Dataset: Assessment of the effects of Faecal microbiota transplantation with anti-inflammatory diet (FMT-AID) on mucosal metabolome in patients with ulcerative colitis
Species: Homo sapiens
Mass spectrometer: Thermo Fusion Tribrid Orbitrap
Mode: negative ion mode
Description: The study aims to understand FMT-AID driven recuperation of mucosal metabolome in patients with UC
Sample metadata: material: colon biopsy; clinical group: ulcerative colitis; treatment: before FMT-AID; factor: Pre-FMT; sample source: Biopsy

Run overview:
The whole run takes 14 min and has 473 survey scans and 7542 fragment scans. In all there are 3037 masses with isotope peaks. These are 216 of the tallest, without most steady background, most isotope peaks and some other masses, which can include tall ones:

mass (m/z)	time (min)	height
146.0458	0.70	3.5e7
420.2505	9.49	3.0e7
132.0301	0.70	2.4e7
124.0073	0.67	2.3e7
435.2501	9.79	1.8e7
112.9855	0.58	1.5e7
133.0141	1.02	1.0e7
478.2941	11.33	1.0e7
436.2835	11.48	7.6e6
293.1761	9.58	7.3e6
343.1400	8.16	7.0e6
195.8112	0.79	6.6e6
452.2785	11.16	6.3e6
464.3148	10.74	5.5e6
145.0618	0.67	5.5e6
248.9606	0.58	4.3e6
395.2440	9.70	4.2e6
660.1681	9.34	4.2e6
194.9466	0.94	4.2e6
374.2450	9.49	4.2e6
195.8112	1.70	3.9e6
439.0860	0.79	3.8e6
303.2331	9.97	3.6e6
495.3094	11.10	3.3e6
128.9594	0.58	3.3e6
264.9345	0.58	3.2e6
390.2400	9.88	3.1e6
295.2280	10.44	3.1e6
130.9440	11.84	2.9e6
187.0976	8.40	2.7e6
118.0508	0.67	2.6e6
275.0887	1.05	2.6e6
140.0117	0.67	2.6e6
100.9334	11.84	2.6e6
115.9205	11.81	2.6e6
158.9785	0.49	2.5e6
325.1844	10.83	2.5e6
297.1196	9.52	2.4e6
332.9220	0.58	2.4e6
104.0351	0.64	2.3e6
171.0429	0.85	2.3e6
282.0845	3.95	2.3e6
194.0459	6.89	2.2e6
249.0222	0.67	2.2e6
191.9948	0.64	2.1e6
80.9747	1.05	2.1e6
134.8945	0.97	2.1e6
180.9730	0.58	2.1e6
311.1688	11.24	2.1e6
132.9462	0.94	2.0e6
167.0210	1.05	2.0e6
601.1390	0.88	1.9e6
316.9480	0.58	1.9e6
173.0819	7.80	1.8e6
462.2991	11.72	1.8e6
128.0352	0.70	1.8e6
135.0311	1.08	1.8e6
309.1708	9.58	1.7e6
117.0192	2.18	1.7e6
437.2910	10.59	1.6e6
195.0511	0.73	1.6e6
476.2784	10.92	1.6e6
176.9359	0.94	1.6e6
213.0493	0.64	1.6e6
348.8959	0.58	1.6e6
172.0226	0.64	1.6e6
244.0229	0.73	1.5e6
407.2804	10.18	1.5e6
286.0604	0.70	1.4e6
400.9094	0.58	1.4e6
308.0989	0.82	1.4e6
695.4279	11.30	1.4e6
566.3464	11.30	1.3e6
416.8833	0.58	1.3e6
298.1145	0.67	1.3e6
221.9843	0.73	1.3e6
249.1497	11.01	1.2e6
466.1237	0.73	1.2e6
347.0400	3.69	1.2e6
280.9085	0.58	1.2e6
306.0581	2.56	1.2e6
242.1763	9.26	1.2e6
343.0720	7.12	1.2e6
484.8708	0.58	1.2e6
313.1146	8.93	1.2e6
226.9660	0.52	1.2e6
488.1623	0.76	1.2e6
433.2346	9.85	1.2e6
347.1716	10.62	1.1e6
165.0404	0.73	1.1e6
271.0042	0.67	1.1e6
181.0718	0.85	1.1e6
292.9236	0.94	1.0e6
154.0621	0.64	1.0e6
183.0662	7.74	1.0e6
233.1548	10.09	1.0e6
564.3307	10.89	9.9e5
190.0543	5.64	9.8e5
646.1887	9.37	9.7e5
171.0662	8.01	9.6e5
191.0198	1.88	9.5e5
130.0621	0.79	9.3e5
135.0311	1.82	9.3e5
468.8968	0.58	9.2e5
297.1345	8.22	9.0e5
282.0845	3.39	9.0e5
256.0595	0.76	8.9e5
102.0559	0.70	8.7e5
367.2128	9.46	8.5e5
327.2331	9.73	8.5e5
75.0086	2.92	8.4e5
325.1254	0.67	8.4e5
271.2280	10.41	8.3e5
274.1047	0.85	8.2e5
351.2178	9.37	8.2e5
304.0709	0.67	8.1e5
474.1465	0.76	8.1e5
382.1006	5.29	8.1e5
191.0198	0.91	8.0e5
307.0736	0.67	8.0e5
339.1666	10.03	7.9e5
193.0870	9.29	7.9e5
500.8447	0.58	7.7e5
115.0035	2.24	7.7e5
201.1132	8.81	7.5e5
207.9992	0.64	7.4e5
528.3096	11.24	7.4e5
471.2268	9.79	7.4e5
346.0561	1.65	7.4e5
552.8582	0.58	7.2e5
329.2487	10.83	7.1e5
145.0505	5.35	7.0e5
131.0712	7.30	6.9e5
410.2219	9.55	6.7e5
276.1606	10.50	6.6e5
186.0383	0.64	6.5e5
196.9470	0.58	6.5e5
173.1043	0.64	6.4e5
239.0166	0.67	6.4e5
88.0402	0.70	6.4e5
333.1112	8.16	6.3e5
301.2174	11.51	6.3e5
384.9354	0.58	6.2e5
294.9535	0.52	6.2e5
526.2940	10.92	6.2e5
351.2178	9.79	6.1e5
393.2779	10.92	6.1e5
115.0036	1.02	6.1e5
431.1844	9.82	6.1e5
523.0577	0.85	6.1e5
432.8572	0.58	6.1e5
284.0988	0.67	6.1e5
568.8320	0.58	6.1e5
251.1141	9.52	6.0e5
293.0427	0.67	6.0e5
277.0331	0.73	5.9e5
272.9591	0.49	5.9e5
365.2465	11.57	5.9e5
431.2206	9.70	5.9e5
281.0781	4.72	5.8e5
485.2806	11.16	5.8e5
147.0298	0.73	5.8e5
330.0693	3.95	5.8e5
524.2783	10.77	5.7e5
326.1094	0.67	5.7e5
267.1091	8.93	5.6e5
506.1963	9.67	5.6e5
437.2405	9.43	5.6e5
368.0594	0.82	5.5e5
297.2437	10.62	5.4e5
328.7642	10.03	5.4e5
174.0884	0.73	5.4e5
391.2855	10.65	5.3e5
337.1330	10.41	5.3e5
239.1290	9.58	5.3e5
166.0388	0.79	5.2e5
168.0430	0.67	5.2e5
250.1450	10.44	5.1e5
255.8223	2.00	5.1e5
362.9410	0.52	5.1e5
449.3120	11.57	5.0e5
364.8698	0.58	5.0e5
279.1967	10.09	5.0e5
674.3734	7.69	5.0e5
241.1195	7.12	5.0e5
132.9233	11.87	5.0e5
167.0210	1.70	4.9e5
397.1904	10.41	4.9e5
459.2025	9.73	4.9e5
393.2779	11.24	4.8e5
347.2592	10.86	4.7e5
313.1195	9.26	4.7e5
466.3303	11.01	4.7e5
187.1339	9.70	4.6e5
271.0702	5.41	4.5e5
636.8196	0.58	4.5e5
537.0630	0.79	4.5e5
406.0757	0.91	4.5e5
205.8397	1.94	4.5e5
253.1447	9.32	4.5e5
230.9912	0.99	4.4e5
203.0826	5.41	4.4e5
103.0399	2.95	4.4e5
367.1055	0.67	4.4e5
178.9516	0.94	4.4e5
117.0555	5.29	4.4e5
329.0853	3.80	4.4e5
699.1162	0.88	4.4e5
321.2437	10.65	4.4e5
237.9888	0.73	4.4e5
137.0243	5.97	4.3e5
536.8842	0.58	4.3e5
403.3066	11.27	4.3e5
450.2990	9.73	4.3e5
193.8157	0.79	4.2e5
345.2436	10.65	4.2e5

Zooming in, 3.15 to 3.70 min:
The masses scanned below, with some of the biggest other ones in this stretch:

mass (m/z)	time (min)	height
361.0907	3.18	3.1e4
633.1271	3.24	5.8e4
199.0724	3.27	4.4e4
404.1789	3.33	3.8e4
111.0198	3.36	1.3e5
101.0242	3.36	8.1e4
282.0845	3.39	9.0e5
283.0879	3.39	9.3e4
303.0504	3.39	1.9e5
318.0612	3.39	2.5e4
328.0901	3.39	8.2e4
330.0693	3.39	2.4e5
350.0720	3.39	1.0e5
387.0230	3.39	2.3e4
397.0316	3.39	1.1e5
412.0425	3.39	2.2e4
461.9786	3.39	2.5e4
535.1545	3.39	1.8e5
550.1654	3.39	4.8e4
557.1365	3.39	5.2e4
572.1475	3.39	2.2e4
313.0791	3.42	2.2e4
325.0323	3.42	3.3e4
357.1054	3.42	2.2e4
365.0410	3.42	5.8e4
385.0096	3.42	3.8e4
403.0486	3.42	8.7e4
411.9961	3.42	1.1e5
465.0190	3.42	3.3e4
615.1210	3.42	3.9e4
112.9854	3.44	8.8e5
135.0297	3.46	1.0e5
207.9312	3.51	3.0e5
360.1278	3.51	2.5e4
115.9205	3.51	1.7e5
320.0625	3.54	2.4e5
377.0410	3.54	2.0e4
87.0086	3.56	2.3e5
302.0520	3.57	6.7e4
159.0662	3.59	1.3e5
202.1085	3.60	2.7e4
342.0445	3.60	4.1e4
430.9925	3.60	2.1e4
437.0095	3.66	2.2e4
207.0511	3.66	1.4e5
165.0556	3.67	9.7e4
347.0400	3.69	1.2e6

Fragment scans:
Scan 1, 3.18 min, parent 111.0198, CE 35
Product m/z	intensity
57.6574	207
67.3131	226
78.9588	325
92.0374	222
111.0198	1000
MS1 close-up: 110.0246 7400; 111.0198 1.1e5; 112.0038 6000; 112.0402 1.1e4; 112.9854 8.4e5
Best ion formula, uncertain: C4H3N2O2-. This scan alone may not settle the call.

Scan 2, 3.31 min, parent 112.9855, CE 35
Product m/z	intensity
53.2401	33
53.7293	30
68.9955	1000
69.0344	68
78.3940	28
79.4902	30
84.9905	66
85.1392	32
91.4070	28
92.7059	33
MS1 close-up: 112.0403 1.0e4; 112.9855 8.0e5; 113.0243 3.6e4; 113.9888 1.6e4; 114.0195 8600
[M-H]- of C2HF3O2, probably Trifluoroacetic acid, O=C(O)C(F)(F)F.
Ranked candidates for C2HF3O2 [M-H]-:
  Trifluoroacetic acid, O=C(O)C(F)(F)F: 81%
  other: 19%
Peak assignments:
  68.9955 CF3- (CO2 lost)
  84.9905 CF3O- (CO lost)

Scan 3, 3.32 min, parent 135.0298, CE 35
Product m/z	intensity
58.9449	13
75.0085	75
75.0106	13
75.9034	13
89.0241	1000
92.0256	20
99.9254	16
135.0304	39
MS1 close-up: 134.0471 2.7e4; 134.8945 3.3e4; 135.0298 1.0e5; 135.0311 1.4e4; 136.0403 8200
The ion is C4H7O5-.
Peak assignments:
  75.0085 C2H3O3- (C2H4O2 lost)
  89.0241 C3H5O3- (CH2O2 lost)
  135.0304 C4H7O5- (precursor)

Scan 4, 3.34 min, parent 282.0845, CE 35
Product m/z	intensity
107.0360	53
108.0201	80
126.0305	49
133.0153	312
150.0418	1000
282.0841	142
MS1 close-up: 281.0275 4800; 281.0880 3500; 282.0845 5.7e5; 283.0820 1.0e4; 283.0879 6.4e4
Putatively Guanosine (C10H13N5O5, [M-H]-): N=c1nc(O)c2ncn(C3OC(CO)C(O)C3O)c2[nH]1.
Peak assignments:
  107.0360 C4H3N4-
  108.0201 C4H2N3O-
  126.0305 C4H4N3O2-
  150.0418 C5H4N5O- from *n1cnc2c(O)nc(=N)[nH]c21
  282.0841 C10H12N5O5- (precursor)

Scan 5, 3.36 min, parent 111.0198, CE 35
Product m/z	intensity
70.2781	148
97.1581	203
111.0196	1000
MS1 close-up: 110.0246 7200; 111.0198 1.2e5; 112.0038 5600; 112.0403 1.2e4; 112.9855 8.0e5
Best ion formula, uncertain: C4H3N2O2-. This scan alone may not settle the call.

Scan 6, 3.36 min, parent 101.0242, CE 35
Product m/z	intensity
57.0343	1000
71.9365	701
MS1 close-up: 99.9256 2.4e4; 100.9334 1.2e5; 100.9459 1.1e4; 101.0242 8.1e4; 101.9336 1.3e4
Likely formula C4H6O3 ([M-H]-, ion C4H5O3-). This scan alone may not settle the call. The spectrum may be mixed.
Ranked candidates for C4H6O3 [M-H]-:
  Acetoacetic acid, CC(=O)CC(=O)O: 14%
  Succinic acid semialdehyde, O=CCCC(=O)O: 9%
  2-hydroxy-2-butenoic acid, CC=C(O)C(=O)O: 8%
  Methylmalonic acid semialdehyde, CC(C=O)C(=O)O: 7%
  other: 62%
Peak assignments:
  57.0343 C3H5O- (CO2 lost)

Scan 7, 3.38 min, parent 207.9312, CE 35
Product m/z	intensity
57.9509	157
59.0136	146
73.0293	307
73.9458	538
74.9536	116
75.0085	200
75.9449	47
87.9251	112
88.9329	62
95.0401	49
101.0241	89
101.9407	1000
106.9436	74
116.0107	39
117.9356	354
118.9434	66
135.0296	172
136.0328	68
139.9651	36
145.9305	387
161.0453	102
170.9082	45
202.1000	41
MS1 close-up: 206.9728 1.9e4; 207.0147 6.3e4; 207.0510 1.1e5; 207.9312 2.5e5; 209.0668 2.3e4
Likely inorganic or metal-containing ion.

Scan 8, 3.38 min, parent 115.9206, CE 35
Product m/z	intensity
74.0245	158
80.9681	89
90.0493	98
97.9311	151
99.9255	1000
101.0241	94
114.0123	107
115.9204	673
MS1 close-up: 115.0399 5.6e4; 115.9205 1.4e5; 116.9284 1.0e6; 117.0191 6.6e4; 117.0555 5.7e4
Likely inorganic or metal-containing ion. This scan alone may not settle the call.

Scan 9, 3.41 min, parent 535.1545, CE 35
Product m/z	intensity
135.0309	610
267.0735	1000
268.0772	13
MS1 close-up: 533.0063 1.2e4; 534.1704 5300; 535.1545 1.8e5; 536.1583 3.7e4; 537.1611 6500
The ion is C20H23N8O10-. Likely class: Purine nucleosides.
Peak assignments:
  135.0309 C5H3N4O-

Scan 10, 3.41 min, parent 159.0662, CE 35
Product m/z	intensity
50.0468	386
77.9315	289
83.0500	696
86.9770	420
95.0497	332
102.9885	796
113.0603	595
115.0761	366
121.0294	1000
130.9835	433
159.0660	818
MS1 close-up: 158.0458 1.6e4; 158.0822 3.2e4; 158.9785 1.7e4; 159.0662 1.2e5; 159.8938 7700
Best ion formula, uncertain: C7H11O4-.

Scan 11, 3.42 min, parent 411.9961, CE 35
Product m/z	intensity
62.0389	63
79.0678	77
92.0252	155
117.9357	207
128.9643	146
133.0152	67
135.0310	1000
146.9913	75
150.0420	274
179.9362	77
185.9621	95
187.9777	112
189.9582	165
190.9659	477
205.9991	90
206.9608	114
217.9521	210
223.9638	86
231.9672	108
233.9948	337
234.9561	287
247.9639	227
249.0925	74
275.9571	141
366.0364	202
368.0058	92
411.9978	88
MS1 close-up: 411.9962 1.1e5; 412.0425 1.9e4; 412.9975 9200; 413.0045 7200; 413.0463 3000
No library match. Formula: undetermined.

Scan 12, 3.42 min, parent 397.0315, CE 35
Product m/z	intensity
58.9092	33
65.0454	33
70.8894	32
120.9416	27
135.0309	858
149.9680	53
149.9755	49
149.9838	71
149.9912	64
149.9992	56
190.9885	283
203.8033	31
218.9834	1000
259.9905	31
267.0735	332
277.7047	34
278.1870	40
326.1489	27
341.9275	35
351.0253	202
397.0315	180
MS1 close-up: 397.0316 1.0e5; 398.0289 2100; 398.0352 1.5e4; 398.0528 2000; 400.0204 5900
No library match. Formula: undetermined. Precursor loses CH2O2 to 351.0253.

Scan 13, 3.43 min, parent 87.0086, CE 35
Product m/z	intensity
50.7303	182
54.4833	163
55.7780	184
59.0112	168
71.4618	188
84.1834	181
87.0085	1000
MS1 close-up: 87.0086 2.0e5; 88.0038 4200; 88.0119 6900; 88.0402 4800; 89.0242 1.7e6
The ion is C3H3O3-. This ion alone may not settle the call.

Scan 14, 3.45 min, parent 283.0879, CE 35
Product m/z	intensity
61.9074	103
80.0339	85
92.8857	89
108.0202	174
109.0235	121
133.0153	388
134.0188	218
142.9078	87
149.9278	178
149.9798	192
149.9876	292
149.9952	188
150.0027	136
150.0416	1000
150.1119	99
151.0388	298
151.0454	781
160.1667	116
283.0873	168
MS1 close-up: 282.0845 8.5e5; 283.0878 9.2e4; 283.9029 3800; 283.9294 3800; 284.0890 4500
Likely formula C10H13N5O5 ([M-H]-, ion C10H12N5O5-). The selected precursor is its M+1 isotope peak.

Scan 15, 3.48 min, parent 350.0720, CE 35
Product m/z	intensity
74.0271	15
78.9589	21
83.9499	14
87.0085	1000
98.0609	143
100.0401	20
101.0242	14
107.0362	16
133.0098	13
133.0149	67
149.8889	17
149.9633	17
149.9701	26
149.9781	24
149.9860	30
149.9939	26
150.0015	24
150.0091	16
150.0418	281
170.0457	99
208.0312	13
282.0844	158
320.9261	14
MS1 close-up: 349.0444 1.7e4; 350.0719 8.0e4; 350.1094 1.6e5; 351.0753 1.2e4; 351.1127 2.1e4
Elutes with scan 4, and together they fit one molecule, C10H13N5O5, as [M-H]- there and [M-H+HCOONa]- here. That would make the ion C11H13N5NaO7-.
Peak assignments:
  87.0085 C3H3O3-
  98.0609 C5H8NO-
  150.0418 C5H4N5O-
  170.0457 C7H8NO4-
  282.0844 C10H12N5O5- (CHNaO2 lost)

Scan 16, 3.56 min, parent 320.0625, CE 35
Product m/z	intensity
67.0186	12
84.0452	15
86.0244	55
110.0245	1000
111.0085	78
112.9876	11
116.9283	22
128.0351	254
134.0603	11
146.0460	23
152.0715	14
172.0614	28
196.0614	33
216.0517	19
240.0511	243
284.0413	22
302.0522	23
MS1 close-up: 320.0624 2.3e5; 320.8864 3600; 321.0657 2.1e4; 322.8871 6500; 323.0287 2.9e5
Likely formula C11H15NO10 ([M-H]-, ion C11H14NO10-). Likely class: Carboxylic acids and derivatives.
Ranked candidates for C11H15NO10 [M-H]-:
  O=C(O)CCC(NC(=O)CC(O)(CC(=O)O)C(=O)O)C(=O)O: 47%
  O=C(O)CCC(NC(=O)C(O)(CC(=O)O)CC(=O)O)C(=O)O: 30%
  other: 23%
Peak assignments:
  86.0244 C3H4NO2-
  110.0245 C5H4NO2-
  111.0085 C5H3O3-
  128.0351 C5H6NO3-
  240.0511 C10H10NO6- (CH4O4 lost)

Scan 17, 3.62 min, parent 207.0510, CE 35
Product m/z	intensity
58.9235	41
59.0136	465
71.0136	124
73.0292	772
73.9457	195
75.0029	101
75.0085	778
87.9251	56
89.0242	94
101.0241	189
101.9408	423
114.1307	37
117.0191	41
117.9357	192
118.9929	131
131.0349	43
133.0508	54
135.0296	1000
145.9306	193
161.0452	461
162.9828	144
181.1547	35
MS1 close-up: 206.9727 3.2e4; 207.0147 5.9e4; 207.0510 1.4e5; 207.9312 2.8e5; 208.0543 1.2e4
The ion is C7H11O7-.
Peak assignments:
  59.0136 C2H3O2-
  71.0136 C3H3O2-
  73.0292 C3H5O2-
  75.0085 C2H3O3-
  89.0242 C3H5O3-
  101.0241 C4H5O3-
  117.0191 C4H5O4- (C3H6O3 lost)
  131.0349 C5H7O4- (C2H4O3 lost)
  133.0508 C5H9O4- (C2H2O3 lost)
  135.0296 C4H7O5- (C3H4O2 lost)
  161.0452 C6H9O5- (CH2O2 lost)

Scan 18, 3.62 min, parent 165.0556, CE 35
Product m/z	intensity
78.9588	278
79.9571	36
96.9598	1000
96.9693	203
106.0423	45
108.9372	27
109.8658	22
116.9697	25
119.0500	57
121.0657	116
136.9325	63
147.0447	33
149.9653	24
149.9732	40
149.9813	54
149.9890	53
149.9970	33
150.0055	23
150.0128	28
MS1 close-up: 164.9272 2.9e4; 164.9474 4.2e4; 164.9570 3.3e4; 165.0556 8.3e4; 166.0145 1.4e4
The ion is C9H9O3-. Some main peaks are unassigned, so the spectrum may be mixed. The spectrum may be mixed.

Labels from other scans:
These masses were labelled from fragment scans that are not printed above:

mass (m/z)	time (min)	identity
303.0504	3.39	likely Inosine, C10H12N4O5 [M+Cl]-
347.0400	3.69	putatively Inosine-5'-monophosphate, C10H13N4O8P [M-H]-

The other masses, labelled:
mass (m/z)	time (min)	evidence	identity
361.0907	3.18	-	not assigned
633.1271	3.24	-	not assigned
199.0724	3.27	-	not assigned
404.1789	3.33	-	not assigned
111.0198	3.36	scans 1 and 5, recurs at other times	tentatively C4H3N2O2- (perhaps background, or a peak's tail)
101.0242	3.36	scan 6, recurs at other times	probably C4H6O3 [M-H]- (the spectrum may be mixed) (perhaps background, or a peak's tail)
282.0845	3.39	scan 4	putatively Guanosine, C10H13N5O5 [M-H]-
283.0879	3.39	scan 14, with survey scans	probably an isotope peak of 282.0845
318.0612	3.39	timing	probably [M+Cl]- of the molecule that gives 282.0845 (putatively Guanosine)
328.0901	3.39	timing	probably [M+HCOO]- of the molecule that gives 282.0845 (putatively Guanosine)
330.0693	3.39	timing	probably [M+NO3]- of the molecule that gives 303.0504 (likely Inosine)
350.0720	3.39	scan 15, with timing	probably [M-H+HCOONa]- of the molecule that gives 282.0845 (putatively Guanosine)
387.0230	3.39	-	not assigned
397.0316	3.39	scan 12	not assigned
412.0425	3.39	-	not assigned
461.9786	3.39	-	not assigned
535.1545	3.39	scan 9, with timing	probably [2M-H]- of the molecule that gives 303.0504 (likely Inosine)
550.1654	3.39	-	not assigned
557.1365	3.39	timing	probably [2M+Na-2H]- of the molecule that gives 303.0504 (likely Inosine)
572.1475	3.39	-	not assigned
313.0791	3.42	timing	probably [M+HCOO]- of the molecule that gives 303.0504 (likely Inosine)
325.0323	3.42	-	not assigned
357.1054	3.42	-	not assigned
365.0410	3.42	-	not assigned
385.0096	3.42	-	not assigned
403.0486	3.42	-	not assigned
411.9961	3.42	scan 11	not assigned
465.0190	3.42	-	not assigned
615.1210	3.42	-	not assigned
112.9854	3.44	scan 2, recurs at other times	likely Trifluoroacetic acid, C2HF3O2 [M-H]-, usually a lab contaminant (perhaps background, or a peak's tail)
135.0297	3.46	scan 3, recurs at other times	C4H7O5- (perhaps background, or a peak's tail)
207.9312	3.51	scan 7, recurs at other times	probably an inorganic or metal-containing ion (perhaps background, or a peak's tail)
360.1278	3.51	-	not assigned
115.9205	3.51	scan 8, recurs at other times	probably an inorganic or metal-containing ion (perhaps background, or a peak's tail)
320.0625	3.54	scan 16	probably C11H15NO10 [M-H]-
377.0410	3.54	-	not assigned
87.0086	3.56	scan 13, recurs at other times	probably C3H3O3- (perhaps background, or a peak's tail)
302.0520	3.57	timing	probably [M-H-H2O]- of the molecule that gives 320.0625 (C11H15NO10)
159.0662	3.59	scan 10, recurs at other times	tentatively C7H11O4- (perhaps background, or a peak's tail)
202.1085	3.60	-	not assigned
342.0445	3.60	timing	probably [M+Na-2H]- of the molecule that gives 320.0625 (C11H15NO10)
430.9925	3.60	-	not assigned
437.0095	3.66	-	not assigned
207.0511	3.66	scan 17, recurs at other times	C7H11O7- (perhaps background, or a peak's tail)
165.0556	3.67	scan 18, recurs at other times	probably C9H9O3- (the spectrum may be mixed) (perhaps background, or a peak's tail)

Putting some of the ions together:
- At 3.39 min, 4 masses probably come from one molecule, putatively Guanosine (C10H13N5O5): 282.0845 [M-H]-, 328.0901 [M+HCOO]-, 318.0612 [M+Cl]- and 350.0720 [M-H+HCOONa]-.
- At 3.39 min, 5 masses probably come from one molecule, likely Inosine (C10H12N4O5): 303.0504 [M+Cl]-, 313.0791 [M+HCOO]-, 330.0693 [M+NO3]-, 535.1545 [2M-H]- and 557.1365 [2M+Na-2H]-.
- At 3.54 min, 3 masses probably come from one molecule, C11H15NO10: 320.0625 [M-H]-, 342.0445 [M+Na-2H]- and 302.0520 [M-H-H2O]-.